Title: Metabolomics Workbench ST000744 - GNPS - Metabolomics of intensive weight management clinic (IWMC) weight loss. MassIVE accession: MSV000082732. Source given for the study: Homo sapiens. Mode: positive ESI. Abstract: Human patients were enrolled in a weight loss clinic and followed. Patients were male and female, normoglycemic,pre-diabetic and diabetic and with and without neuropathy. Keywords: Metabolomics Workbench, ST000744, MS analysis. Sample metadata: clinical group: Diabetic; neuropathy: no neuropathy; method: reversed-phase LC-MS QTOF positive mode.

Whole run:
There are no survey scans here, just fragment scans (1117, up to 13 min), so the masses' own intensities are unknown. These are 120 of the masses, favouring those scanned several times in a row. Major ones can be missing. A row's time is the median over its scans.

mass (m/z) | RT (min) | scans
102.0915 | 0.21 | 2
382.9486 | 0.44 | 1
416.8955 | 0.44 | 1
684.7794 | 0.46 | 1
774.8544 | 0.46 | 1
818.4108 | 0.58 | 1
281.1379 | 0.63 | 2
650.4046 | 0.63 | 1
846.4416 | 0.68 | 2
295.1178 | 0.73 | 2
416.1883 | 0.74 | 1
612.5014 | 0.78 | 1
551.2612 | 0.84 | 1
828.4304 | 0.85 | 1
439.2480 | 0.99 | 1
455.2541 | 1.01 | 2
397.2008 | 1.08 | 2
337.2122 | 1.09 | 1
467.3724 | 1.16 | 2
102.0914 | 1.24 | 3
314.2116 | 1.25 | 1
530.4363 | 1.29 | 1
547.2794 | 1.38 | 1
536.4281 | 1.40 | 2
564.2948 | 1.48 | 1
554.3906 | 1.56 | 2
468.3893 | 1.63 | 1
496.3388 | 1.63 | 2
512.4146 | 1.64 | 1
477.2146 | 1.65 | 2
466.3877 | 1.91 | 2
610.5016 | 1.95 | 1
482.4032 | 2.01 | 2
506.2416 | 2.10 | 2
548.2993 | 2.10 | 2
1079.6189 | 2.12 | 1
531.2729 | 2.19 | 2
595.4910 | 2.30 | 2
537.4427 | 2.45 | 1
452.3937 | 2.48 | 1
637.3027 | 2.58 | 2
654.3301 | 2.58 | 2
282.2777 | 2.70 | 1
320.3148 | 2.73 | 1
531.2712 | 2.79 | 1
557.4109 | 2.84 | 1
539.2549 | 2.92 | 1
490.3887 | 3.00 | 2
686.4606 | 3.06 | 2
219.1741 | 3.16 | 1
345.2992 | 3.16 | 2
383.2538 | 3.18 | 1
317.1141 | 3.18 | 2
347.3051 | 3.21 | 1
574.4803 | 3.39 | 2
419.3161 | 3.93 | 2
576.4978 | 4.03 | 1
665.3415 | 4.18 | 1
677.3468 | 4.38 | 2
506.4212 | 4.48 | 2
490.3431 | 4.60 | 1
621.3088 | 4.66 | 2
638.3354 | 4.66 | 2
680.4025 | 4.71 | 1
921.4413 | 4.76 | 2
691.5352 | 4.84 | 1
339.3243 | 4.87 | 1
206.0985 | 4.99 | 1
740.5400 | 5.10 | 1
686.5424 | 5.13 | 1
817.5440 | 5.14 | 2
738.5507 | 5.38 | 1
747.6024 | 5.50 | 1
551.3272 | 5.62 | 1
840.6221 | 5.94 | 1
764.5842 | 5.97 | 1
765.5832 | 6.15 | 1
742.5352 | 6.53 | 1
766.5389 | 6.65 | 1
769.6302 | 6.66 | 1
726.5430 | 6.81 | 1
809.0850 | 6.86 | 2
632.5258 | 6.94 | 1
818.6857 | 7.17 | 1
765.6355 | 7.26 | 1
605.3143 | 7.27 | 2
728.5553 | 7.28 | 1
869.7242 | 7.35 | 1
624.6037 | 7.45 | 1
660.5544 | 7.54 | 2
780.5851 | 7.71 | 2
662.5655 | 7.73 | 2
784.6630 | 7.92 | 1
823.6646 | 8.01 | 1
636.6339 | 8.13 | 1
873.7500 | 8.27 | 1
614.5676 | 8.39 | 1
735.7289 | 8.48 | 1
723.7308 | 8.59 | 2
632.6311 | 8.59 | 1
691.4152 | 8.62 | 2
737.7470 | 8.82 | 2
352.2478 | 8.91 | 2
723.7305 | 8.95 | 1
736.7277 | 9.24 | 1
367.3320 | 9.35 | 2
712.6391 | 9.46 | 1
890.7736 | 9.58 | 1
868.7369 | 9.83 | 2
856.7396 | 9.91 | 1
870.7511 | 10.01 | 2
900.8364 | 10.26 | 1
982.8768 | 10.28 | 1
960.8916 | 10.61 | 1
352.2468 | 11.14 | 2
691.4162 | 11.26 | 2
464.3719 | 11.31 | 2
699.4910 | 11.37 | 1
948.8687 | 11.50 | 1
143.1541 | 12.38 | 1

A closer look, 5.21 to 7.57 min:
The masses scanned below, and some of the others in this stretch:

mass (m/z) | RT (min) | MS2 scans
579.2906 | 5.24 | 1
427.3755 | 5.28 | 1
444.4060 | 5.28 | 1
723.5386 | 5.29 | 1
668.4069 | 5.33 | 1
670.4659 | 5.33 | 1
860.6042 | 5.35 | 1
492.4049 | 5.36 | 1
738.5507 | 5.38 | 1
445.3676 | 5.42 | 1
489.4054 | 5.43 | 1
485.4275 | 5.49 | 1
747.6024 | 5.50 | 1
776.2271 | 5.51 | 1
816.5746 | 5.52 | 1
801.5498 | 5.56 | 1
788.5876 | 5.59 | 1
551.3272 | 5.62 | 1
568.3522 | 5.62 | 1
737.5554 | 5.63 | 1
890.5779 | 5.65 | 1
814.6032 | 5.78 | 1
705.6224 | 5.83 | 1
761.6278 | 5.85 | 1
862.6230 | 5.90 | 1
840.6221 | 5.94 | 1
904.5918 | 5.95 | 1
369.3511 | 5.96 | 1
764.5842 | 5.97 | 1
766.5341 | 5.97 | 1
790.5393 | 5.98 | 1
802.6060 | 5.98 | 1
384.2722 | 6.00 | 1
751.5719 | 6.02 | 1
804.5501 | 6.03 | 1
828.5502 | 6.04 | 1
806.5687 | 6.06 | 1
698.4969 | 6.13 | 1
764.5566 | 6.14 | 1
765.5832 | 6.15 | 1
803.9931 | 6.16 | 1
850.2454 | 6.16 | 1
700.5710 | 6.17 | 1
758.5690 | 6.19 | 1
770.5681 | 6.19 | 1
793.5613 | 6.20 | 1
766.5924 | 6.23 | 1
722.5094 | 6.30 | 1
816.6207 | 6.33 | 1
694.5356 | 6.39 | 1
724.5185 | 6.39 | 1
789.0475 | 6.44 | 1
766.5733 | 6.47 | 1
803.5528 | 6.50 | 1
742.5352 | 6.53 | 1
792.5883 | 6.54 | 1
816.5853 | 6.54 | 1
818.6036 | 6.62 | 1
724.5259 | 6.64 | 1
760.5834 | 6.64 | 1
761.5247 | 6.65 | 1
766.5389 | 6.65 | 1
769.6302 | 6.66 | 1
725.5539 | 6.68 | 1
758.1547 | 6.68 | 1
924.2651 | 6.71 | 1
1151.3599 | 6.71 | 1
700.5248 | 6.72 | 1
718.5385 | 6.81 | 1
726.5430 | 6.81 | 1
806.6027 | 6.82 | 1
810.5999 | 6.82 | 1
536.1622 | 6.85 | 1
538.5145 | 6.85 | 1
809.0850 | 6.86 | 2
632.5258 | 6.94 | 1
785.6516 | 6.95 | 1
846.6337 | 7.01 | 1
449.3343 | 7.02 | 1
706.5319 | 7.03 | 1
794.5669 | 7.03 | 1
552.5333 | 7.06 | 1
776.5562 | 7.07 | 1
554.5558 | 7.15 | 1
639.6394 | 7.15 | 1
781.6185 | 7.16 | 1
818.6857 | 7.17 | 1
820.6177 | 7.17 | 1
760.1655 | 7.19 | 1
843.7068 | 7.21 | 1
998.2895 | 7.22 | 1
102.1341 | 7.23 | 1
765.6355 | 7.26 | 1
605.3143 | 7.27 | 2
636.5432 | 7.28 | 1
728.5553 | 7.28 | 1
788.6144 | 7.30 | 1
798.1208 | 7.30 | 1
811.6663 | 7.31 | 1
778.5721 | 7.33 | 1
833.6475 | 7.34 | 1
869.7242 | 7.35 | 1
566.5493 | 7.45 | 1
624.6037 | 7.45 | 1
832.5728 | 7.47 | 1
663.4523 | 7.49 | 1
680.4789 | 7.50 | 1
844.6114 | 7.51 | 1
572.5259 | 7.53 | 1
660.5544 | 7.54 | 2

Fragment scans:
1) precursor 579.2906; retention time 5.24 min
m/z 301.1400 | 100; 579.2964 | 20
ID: Best ion formula, uncertain: C32H44NaO8+. Confidence 0.68.
Fragment ions: 579.2964 precursor; 301.1400 C16H22NaO4+

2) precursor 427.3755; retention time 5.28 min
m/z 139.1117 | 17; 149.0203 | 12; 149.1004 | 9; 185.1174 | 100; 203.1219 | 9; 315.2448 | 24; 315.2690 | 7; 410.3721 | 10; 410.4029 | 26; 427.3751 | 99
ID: C26H51O4+; most likely C26H50O4 as [M+H]+. No structure assigned. Confidence 0.86. Class: Fatty Acyls. This scan alone may not settle the call.
Fragment ions: 427.3751 precursor; 185.1174 C10H17O3+; 139.1117 C9H15O+
Chance of each structure for C26H50O4 [M+H]+: Dioctyl sebacate, CCCCCCCCOC(=O)CCCCCCCCC(=O)OCCCCCCCC: 25%; bis (2ethylhexyl) sebacate, CCCCC(CC)COC(=O)CCCCCCCCC(=O)OCC(CC)CCCC: 6%; other: 69%

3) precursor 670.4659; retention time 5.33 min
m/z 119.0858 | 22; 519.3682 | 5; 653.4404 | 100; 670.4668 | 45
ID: C40H64NO7+; most likely C40H60O7 as [M+NH4]+. No structure assigned. Confidence 0.79.
Fragment ions: 670.4668 precursor; 653.4404 C40H61O7+ (NH3 lost); 519.3682 C31H51O6+ (C9H13NO lost); 119.0858 C9H11+

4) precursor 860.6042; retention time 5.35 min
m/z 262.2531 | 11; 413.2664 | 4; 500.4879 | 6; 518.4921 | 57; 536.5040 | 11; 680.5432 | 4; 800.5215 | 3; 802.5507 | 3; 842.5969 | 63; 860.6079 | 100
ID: A weak lead: Hex2Cer 34:2;O2, C46H85NO13, [M+H]+. Confidence 0.81.
Fragment ions: 860.6079 precursor; 842.5969 C46H84NO12+ (H2O lost); 680.5432 C40H74NO7+ (C6H12O6 lost); 536.5040 C34H66NO3+; 518.4921 C34H64NO2+; 413.2664 C26H37O4+; 262.2531 C18H32N+

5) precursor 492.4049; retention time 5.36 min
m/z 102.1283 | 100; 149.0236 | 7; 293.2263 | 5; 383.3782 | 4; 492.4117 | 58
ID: Candidate ion formulas, none certain: C30H54NO4+, score 0.70. Under C30H54NO4+: assigned product ions: 149.0236 C8H5O3+, 102.1283 C6H16N+. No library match.

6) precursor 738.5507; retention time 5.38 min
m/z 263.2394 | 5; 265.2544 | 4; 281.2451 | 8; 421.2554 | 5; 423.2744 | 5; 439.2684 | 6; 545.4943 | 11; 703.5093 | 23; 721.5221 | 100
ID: Best ion formula, uncertain: C42H76NO9+. Confidence 0.59.
Fragment ions: 721.5221 C42H73O9+ (NH3 lost); 703.5093 C42H71O8+ (H2O + NH3 lost); 545.4943 C36H65O3+ (C6H11NO6 lost); 439.2684 C24H39O7+; 423.2744 C24H39O6+; 421.2554 C24H37O6+

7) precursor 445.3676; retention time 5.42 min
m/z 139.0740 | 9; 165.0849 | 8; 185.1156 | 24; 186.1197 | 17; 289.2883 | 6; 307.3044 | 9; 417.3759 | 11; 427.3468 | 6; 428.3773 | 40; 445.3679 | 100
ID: Best ion formula, uncertain: C29H49O3+. This scan alone may not settle the call.

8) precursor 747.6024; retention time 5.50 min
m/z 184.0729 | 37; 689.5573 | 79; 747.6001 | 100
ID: Candidate ion formulas, none certain: C41H84N2O7P+, score 0.10. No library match.

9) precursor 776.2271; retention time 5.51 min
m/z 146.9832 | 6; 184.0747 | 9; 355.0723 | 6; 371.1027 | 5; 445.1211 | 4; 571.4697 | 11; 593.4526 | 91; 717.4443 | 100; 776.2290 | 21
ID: Reads as siloxane background ion. This scan alone may not settle the call. Confidence 0.93.

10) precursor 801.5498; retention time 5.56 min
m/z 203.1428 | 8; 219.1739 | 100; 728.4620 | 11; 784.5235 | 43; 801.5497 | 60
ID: Tentatively Irganox 3114, CC(C)(C)c1cc(Cn2c(=O)n(Cc3cc(C(C)(C)C)c(O)c(C(C)(C)C)c3)c(=O)n(Cc3cc(C(C)(C)C)c(O)c(C(C)(C)C)c3)c2=O)cc(C(C)(C)C)c1O (C48H69N3O6, [M+NH4]+). Confidence 0.66.
Fragment ions: 801.5497 precursor; 784.5235 C48H70N3O6+ (NH3 lost); 728.4620 C44H62N3O6+ (C4H11N lost); 219.1739 C15H23O+; 203.1428 C14H19O+
Chance of each structure for C48H69N3O6 [M+NH4]+: Irganox 3114, CC(C)(C)c1cc(Cn2c(=O)n(Cc3cc(C(C)(C)C)c(O)c(C(C)(C)C)c3)c(=O)n(Cc3cc(C(C)(C)C)c(O)c(C(C)(C)C)c3)c2=O)cc(C(C)(C)C)c1O: 66%; other: 34%

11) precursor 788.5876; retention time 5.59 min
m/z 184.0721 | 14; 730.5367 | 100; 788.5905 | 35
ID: Best ion formula, uncertain: C42H83N3O8P+. Confidence 0.58.
Fragment ions: 788.5905 precursor; 730.5367 C40H77NO8P+ (C2H6N2 lost)
Chance of each structure for C42H82N3O8P [M+H]+: CCCCCCCCCCCCCCCC(=O)OCC(COP(=O)([O-])OCC[N+](C)(C)C)OC(=O)CCCCCCCCCCCCC1(CCCC)N=N1: 14%; CCCCCCCCCCCCCCCCCC(=O)OCC(COP(=O)([O-])OCC[N+](C)(C)C)OC(=O)CCCCCCCCCCC1(CCCC)N=N1: 5%; CCCCCCCCCCCCCCCCCC(=O)OCC(COP(=O)([O-])OCC[N+](C)(C)C)OC(=O)CCCCC1(CCCCCCCCCC)N=N1: 3%; other: 78%

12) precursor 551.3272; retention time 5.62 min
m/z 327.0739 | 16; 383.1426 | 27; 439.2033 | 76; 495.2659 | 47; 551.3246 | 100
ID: Tentatively bis(2,4-ditert-butylphenyl) phenyl phosphate, CC(C)(C)c1ccc(OP(=O)(Oc2ccccc2)Oc2ccc(C(C)(C)C)cc2C(C)(C)C)c(C(C)(C)C)c1 (C34H47O4P, [M+H]+). Confidence 0.55. Class: Organic phosphoric acids and derivatives.
Fragment ions: 551.3246 precursor; 495.2659 C30H40O4P+ (C4H8 lost); 439.2033 C26H32O4P+ (C8H16 lost); 383.1426 C22H24O4P+ (C12H24 lost)
Chance of each structure for C34H47O4P [M+H]+: bis(2,4-ditert-butylphenyl) phenyl phosphate, CC(C)(C)c1ccc(OP(=O)(Oc2ccccc2)Oc2ccc(C(C)(C)C)cc2C(C)(C)C)c(C(C)(C)C)c1: 55%; other: 45%

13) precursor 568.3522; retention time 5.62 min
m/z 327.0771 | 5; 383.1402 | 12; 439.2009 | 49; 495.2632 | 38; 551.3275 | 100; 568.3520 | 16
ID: Appears at about the same time as scan 12, and the two masses fit one molecule, C34H47O4P, as [M+H]+ there and [M+NH4]+ here. That would make the ion C34H51NO4P+.
Fragment ions: 568.3520 precursor; 551.3275 C34H48O4P+ (NH3 lost); 495.2632 C30H40O4P+ (C4H11N lost); 439.2009 C26H32O4P+ (C8H19N lost); 383.1402 C22H24O4P+ (C12H27N lost); 327.0771 C18H16O4P+
Chance of each structure for C34H47O4P [M+NH4]+: bis(2,4-ditert-butylphenyl) phenyl phosphate, CC(C)(C)c1ccc(OP(=O)(Oc2ccccc2)Oc2ccc(C(C)(C)C)cc2C(C)(C)C)c(C(C)(C)C)c1: 22%; CC(C)(C)c1ccc(OP(=O)(Oc2ccc(C(C)(C)C)cc2)Oc2ccc(C(C)(C)C)cc2C(C)(C)C)cc1 (in silico): 12%; other: 66%

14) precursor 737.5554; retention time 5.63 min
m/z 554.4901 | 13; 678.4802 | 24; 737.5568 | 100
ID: A weak lead: SM 35:2;O2, C40H79N2O6P, [M+Na]+. Confidence 0.68.
Fragment ions: 737.5568 precursor; 678.4802 C37H70NNaO6P+ (C3H9N lost)

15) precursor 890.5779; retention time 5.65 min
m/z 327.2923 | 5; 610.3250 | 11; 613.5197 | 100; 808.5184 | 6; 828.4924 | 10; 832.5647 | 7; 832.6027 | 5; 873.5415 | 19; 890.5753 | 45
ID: [M+NH4]+ of PI 37:4, C46H81O13P (rule-based lipid annotation).
Fragment ions: 890.5753 precursor; 873.5415 C46H82O13P+ (NH3 lost); 832.5647 C44H83NO11P+ (C2H2O2 lost); 613.5197 C40H69O4+

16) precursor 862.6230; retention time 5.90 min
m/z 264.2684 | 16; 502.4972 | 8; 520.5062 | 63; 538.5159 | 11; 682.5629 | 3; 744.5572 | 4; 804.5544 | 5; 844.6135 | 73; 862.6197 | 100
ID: A weak lead: Hex2Cer 34:1;O2, C46H87NO13, [M+H]+. Confidence 0.67.
Fragment ions: 862.6197 precursor; 844.6135 C46H86NO12+ (H2O lost); 744.5572 C41H78NO10+ (C5H10O3 lost); 682.5629 C40H76NO7+ (C6H12O6 lost); 538.5159 C34H68NO3+; 520.5062 C34H66NO2+; 502.4972 C34H64NO+; 264.2684 C18H34N+

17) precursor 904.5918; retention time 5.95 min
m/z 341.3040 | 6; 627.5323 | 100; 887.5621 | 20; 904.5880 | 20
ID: C47H87NO13P+; most likely C47H83O13P as [M+NH4]+. No structure assigned. Confidence 0.99. Class: Glycerophospholipids.
Fragment ions: 904.5880 precursor; 887.5621 C47H84O13P+ (NH3 lost); 627.5323 C41H71O4+; 341.3040 C21H41O3+

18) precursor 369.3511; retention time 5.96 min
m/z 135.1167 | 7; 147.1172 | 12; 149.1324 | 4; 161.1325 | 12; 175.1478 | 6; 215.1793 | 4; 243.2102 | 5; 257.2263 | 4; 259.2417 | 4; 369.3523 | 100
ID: Ion formula C27H45+; adduct and structure open. Confidence 1.00. Class: Steroids and steroid derivatives.
Fragment ions: 369.3523 precursor; 259.2417 C19H31+ (C8H14 lost); 257.2263 C19H29+ (C8H16 lost); 243.2102 C18H27+ (C9H18 lost); 215.1793 C16H23+ (C11H22 lost); 175.1478 C13H19+ (C14H26 lost); 161.1325 C12H17+; 149.1324 C11H17+; 147.1172 C11H15+; 135.1167 C10H15+

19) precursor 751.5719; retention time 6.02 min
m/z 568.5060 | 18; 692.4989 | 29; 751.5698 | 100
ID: Lipid SM 36:2;O2 (C41H81N2O6P, [M+Na]+); chains and positions are not fixed. Confidence 0.96.
Fragment ions: 751.5698 precursor; 692.4989 C38H72NNaO6P+ (C3H9N lost)

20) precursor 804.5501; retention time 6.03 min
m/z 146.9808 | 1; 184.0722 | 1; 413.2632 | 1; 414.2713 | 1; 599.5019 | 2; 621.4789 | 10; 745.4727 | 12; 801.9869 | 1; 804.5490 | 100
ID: C44H80NNaO8P+; most likely C44H80NO8P as [M+Na]+. No structure assigned. Confidence 0.74. Class: Glycerophospholipids.
Fragment ions: 804.5490 precursor; 745.4727 C41H71NaO8P+ (C3H9N lost); 414.2713 C20H42NNaO4P+; 146.9808 C2H5NaO4P+

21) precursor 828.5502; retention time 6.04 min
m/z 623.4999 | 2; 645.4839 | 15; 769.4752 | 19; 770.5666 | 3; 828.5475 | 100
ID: C46H80NNaO8P+; most likely C46H80NO8P as [M+Na]+. No structure assigned. Confidence 0.92.
Fragment ions: 828.5475 precursor; 769.4752 C43H71NaO8P+ (C3H9N lost)

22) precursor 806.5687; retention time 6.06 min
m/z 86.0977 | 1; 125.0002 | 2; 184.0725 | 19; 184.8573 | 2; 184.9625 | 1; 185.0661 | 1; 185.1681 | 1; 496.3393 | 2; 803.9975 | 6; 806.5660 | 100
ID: Comes out with scan 21, and the two masses fit one molecule, C46H80NO8P, as [M+Na]+ there and [M+H]+ here. phosphatidylcholine; PC 38:6; C46H80NO8P; [M+H]+. Sum composition; the individual chains are not resolved.
Fragment ions: 806.5660 precursor; 184.0725 C5H15NO4P+; 125.0002 C2H6O4P+

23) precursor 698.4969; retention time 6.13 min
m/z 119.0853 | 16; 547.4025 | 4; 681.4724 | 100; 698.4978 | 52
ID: Best ion formula, uncertain: C42H68NO7+. Confidence 0.58.
Fragment ions: 698.4978 precursor; 681.4724 C42H65O7+ (NH3 lost); 119.0853 C9H11+
Chance of each structure for C42H64O7 [M+NH4]+: CCCCCCCCCCCCCCCCCC(=O)OCC(O)C1OC(c2ccc(C)c(C)c2)OC2COC(c3ccc(C)c(C)c3)OC21: 14%; other: 86%

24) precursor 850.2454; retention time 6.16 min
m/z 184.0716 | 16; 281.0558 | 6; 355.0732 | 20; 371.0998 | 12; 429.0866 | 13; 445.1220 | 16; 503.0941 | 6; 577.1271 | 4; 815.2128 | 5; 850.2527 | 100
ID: Reads as siloxane background ion. Confidence 0.95.

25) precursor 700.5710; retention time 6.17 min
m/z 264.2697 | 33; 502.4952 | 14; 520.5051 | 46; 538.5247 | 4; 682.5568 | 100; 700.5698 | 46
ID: [M+H]+ of HexCer 18:1;O2/16:0, C40H77NO8 (rule-based lipid annotation). Double-bond positions are not determined.
Fragment ions: 700.5698 precursor; 682.5568 C40H76NO7+ (H2O lost); 520.5051 C34H66NO2+ (C6H12O6 lost); 502.4952 C34H64NO+ (C6H14O7 lost); 264.2697 C18H34N+

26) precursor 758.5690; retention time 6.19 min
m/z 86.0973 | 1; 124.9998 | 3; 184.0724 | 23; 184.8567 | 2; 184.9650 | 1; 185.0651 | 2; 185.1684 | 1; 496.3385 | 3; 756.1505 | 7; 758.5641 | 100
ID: phosphatidylcholine; PC 34:2; C42H80NO8P; [M+H]+.
Fragment ions: 758.5641 precursor; 496.3385 C24H51NO7P+; 184.0724 C5H15NO4P+; 124.9998 C2H6O4P+; 86.0973 C5H12N+

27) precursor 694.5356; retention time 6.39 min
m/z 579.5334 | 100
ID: Candidate ion formulas, none certain: C44H72NO5+, score 0.14. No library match.

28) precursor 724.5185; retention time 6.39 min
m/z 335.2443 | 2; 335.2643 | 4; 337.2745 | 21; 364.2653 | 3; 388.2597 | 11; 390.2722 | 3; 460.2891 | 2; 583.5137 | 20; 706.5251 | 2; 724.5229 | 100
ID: A weak lead: PE O-36:5, C41H74NO7P, [M+H]+. Confidence 0.60.
Fragment ions: 724.5229 precursor; 388.2597 C20H39NO4P+; 364.2653 C25H34NO+; 337.2745 C21H37O3+

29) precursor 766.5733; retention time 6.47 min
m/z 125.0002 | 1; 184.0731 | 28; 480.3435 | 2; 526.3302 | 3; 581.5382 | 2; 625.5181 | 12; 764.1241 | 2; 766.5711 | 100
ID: Lipid: PC O-36:5 (C44H80NO7P, [M+H]+). Sum composition; the individual chains are not resolved.
Fragment ions: 766.5711 precursor; 526.3302 C28H49NO6P+; 480.3435 C24H51NO6P+; 184.0731 C5H15NO4P+; 125.0002 C2H6O4P+

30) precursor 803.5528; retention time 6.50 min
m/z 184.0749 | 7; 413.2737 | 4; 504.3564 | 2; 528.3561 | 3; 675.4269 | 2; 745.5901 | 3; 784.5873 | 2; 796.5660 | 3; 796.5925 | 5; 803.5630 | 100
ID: Best ion formula, uncertain: C42H80N2O10P+.

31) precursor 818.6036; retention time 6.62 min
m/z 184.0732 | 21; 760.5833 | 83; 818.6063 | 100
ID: Best ion formula, uncertain: C48H85NO7P+. This scan alone may not settle the call.

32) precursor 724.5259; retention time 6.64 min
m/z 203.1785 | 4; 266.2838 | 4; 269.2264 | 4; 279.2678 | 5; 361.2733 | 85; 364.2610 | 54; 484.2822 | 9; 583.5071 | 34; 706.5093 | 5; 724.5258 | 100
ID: A weak lead: PE O-36:5, C41H74NO7P, [M+H]+. Confidence 0.59.
Fragment ions: 724.5258 precursor; 583.5071 C39H67O3+ (C2H8NO4P lost); 484.2822 C25H43NO6P+; 361.2733 C23H37O3+; 279.2678 C19H35O+; 269.2264 C20H29+; 266.2838 C18H36N+; 203.1785 C15H23+

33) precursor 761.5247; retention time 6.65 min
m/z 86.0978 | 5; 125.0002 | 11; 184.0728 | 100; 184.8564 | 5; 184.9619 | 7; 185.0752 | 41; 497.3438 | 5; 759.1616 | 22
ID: Probably SM 38:8;O3, C43H73N2O7P, as [M+H]+. Confidence 0.75.
Fragment ions: 184.0728 C5H15NO4P+; 125.0002 C2H6O4P+

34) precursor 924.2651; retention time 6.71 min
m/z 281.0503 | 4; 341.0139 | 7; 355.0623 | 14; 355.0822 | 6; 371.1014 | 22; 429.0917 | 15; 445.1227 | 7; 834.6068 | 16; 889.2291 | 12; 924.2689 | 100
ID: Reads as siloxane background ion. Confidence 0.95.

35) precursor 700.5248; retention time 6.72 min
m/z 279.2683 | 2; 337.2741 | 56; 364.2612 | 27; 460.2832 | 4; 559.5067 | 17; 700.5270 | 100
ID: A weak lead: PE O-34:3, C39H74NO7P, [M+H]+. Confidence 0.58.
Fragment ions: 700.5270 precursor; 559.5067 C37H67O3+ (C2H8NO4P lost); 460.2832 C23H43NO6P+; 337.2741 C21H37O3+; 279.2683 C19H35O+

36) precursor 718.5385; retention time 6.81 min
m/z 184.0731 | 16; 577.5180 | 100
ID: Best ion formula, uncertain: C39H77NO8P+. Confidence 0.80. Class: Glycerophospholipids.
Fragment ions: 577.5180 C37H69O4+ (C2H8NO4P lost); 184.0731 C5H15NO4P+

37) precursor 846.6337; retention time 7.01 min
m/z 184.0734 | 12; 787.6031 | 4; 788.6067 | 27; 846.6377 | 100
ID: A weak lead: PC O-42:7, C50H88NO7P, [M+H]+. This scan alone may not settle the call. Confidence 0.64.
Fragment ions: 846.6377 precursor; 788.6067 C48H85O6P+•; 787.6031 C48H84O6P+ (C2H5NO lost); 184.0734 C5H15NO4P+

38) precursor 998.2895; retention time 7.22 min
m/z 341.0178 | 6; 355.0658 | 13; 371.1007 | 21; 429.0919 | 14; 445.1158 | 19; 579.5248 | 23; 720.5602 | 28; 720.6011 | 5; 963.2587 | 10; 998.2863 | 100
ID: Reads as siloxane background ion. This scan alone may not settle the call. Confidence 0.93.

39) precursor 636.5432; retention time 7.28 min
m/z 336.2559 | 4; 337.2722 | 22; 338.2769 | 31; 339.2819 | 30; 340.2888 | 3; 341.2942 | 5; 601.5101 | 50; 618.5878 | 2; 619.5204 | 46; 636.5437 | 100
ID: Neutral losses: NH3 to 619.5204, H2O + NH3 to 601.5101. No confident formula. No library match.

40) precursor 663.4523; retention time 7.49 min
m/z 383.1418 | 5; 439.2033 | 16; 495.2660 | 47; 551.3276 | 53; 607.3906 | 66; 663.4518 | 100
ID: Level 2: Tris(2,4-di-tert-butylphenyl)phosphate | C42H63O4P | [M+H]+ | CC(C)(C)c1cc(C(C)(C)C)ccc1OP(=O)(Oc1ccc(C(C)(C)C)cc1C(C)(C)C)Oc1ccc(C(C)(C)C)cc1C(C)(C)C.
Fragment ions: 663.4518 precursor; 607.3906 C38H56O4P+ (C4H8 lost); 551.3276 C34H48O4P+ (C8H16 lost); 495.2660 C30H40O4P+ (C12H24 lost); 439.2033 C26H32O4P+; 383.1418 C22H24O4P+

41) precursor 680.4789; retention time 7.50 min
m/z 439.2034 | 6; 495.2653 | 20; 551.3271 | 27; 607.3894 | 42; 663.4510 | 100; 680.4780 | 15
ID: Appears at about the same time as scan 40, and together they fit one molecule, C42H63O4P, as [M+H]+ there and [M+NH4]+ here. [M+NH4]+ of C42H63O4P, probably Tris(2,4-di-tert-butylphenyl)phosphate, CC(C)(C)c1ccc(OP(=O)(Oc2ccc(C(C)(C)C)cc2C(C)(C)C)Oc2ccc(C(C)(C)C)cc2C(C)(C)C)c(C(C)(C)C)c1. Confidence 0.73. Class: Organic phosphoric acids and derivatives.
Fragment ions: 680.4780 precursor; 663.4510 C42H64O4P+ (NH3 lost); 607.3894 C38H56O4P+ (C4H11N lost); 551.3271 C34H48O4P+ (C8H19N lost); 495.2653 C30H40O4P+ (C12H27N lost); 439.2034 C26H32O4P+
Chance of each structure for C42H63O4P [M+NH4]+: Tris(2,4-di-tert-butylphenyl)phosphate, CC(C)(C)c1ccc(OP(=O)(Oc2ccc(C(C)(C)C)cc2C(C)(C)C)Oc2ccc(C(C)(C)C)cc2C(C)(C)C)c(C(C)(C)C)c1: 73%; tris(3,5-ditert-butylphenyl) phosphate, CC(C)(C)c1cc(OP(=O)(Oc2cc(C(C)(C)C)cc(C(C)(C)C)c2)Oc2cc(C(C)(C)C)cc(C(C)(C)C)c2)cc(C(C)(C)C)c1: 4%; other: 23%

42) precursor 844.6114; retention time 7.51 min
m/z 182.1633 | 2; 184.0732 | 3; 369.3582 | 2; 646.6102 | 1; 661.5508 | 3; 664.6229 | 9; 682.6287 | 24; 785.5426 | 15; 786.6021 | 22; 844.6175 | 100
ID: Best ion formula, uncertain: C48H88NNaO7P+. This scan alone may not settle the call. Confidence 0.73.
Fragment ions: 844.6175 precursor; 785.5426 C45H79NaO7P+ (C3H9N lost)

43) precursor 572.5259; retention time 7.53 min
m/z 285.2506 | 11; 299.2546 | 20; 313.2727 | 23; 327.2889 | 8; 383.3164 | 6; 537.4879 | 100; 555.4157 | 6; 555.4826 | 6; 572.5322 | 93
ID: Neutral losses: H2O + NH3 to 537.4879. Candidate ion formulas, none certain: C34H70NO5+, score 0.30. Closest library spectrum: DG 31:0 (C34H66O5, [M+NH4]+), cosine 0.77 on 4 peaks; too weak to name it.

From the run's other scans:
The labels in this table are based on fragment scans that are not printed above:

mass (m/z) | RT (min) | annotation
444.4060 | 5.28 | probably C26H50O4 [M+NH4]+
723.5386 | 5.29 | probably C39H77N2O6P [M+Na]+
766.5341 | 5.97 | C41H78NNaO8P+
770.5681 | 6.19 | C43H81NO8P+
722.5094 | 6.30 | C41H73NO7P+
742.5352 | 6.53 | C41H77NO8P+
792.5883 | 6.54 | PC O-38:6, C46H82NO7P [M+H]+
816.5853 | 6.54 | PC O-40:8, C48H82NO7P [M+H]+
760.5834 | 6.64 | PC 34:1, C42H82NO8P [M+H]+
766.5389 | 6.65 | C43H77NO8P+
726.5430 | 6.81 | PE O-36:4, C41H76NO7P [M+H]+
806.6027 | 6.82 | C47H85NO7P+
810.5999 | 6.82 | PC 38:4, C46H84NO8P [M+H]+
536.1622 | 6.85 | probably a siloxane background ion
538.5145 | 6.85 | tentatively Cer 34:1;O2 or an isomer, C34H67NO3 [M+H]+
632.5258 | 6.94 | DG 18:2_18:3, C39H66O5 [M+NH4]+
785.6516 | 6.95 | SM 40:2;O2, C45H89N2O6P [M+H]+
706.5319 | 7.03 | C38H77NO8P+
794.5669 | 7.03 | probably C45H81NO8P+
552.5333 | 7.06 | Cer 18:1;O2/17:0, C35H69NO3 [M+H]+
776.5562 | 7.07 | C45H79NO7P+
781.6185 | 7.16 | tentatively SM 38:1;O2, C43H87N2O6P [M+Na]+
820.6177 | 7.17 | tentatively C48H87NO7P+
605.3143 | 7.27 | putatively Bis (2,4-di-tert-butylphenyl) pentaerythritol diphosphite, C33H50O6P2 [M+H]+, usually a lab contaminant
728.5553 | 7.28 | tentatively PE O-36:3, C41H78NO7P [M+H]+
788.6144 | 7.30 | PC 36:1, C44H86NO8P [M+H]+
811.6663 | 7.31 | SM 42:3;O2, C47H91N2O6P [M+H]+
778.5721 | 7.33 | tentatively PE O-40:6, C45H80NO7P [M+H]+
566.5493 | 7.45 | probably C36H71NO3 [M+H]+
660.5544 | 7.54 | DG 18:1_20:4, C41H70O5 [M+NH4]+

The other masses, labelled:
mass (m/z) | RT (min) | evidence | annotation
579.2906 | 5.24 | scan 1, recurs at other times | tentatively C32H44NaO8+ (perhaps background, or a peak's tail)
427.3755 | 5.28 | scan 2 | probably C26H50O4 [M+H]+
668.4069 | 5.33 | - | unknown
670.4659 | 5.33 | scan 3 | probably C40H60O7 [M+NH4]+
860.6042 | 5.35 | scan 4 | tentatively Hex2Cer 34:2;O2, C46H85NO13 [M+H]+
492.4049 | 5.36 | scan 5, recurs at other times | unknown (perhaps background, or a peak's tail)
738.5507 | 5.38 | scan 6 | tentatively C42H76NO9+
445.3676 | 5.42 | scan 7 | tentatively C29H49O3+
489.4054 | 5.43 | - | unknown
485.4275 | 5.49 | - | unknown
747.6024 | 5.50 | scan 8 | unknown
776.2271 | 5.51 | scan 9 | probably a siloxane background ion
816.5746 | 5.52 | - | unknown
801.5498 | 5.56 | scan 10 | tentatively Irganox 3114, C48H69N3O6 [M+NH4]+, usually a lab contaminant
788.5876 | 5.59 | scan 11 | tentatively C42H83N3O8P+
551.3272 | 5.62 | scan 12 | tentatively bis(2,4-ditert-butylphenyl) phenyl phosphate, C34H47O4P [M+H]+, usually a lab contaminant
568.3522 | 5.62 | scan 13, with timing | probably [M+NH4]+ of the molecule that gives 551.3272 (tentatively bis(2,4-ditert-butylphenyl) phenyl phosphate), usually a lab contaminant
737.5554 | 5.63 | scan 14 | tentatively SM 35:2;O2, C40H79N2O6P [M+Na]+
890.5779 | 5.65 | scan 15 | PI 37:4, C46H81O13P [M+NH4]+
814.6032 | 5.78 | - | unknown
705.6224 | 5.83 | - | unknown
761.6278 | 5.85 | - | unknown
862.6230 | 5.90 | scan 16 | tentatively Hex2Cer 34:1;O2, C46H87NO13 [M+H]+
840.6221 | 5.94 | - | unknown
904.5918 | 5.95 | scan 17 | probably C47H83O13P [M+NH4]+
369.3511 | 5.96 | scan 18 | C27H45+
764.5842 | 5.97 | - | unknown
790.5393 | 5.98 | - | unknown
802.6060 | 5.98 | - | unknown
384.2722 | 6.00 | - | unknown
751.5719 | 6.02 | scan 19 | SM 36:2;O2, C41H81N2O6P [M+Na]+
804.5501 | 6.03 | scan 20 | probably C44H80NO8P [M+Na]+
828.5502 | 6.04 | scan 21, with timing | probably [M+Na]+ of the molecule that gives 806.5687 (PC 38:6)
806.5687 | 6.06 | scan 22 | PC 38:6, C46H80NO8P [M+H]+
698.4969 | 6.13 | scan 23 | tentatively C42H68NO7+
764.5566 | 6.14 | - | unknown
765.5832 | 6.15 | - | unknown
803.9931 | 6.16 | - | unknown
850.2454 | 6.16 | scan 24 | probably a siloxane background ion
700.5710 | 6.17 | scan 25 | HexCer 18:1;O2/16:0, C40H77NO8 [M+H]+
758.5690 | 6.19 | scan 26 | PC 34:2, C42H80NO8P [M+H]+
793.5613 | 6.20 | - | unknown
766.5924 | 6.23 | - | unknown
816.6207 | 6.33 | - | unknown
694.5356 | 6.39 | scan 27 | unknown
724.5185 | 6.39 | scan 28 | tentatively PE O-36:5, C41H74NO7P [M+H]+
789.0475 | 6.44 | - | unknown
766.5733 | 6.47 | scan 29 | PC O-36:5, C44H80NO7P [M+H]+
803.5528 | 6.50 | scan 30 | tentatively C42H80N2O10P+
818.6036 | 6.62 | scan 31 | tentatively C48H85NO7P+
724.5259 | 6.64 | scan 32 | tentatively PE O-36:5, C41H74NO7P [M+H]+
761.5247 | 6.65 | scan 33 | likely SM 38:8;O3, C43H73N2O7P [M+H]+
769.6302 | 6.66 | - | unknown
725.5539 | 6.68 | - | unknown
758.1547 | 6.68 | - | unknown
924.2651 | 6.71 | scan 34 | probably a siloxane background ion
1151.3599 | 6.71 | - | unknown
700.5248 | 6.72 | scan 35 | tentatively PE O-34:3, C39H74NO7P [M+H]+
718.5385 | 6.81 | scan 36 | tentatively C39H77NO8P+
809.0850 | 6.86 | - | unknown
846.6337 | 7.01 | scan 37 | tentatively PC O-42:7, C50H88NO7P [M+H]+
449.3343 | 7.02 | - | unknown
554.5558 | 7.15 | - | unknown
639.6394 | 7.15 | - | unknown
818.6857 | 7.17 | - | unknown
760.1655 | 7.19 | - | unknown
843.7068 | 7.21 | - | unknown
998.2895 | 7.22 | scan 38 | probably a siloxane background ion
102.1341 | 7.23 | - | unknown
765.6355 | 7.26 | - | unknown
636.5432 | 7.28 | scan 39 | unknown
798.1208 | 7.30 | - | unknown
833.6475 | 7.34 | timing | probably [M+Na]+ of the molecule that gives 811.6663 (SM 42:3;O2)
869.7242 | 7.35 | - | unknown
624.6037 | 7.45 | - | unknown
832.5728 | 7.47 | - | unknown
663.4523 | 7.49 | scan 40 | putatively Tris(2,4-di-tert-butylphenyl)phosphate, C42H63O4P [M+H]+, usually a lab contaminant
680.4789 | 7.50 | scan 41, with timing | probably [M+NH4]+ of the molecule that gives 663.4523 (putatively Tris(2,4-di-tert-butylphenyl)phosphate), usually a lab contaminant
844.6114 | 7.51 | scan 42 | tentatively C48H88NNaO7P+
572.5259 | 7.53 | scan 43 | unknown

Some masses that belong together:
- At 5.62 min, 2 masses probably come from one molecule, tentatively bis(2,4-ditert-butylphenyl) phenyl phosphate (C34H47O4P), usually a lab contaminant: 551.3272 [M+H]+ and 568.3522 [M+NH4]+.
- At 6.06 min, 2 masses probably come from one molecule, PC 38:6 (C46H80NO8P): 806.5687 [M+H]+ and 828.5502 [M+Na]+.
- At 7.31 min, 2 masses probably come from one molecule, SM 42:3;O2 (C47H91N2O6P): 811.6663 [M+H]+ and 833.6475 [M+Na]+.
- At 7.49 min, 2 masses probably come from one molecule, putatively Tris(2,4-di-tert-butylphenyl)phosphate (C42H63O4P), usually a lab contaminant: 663.4523 [M+H]+ and 680.4789 [M+NH4]+.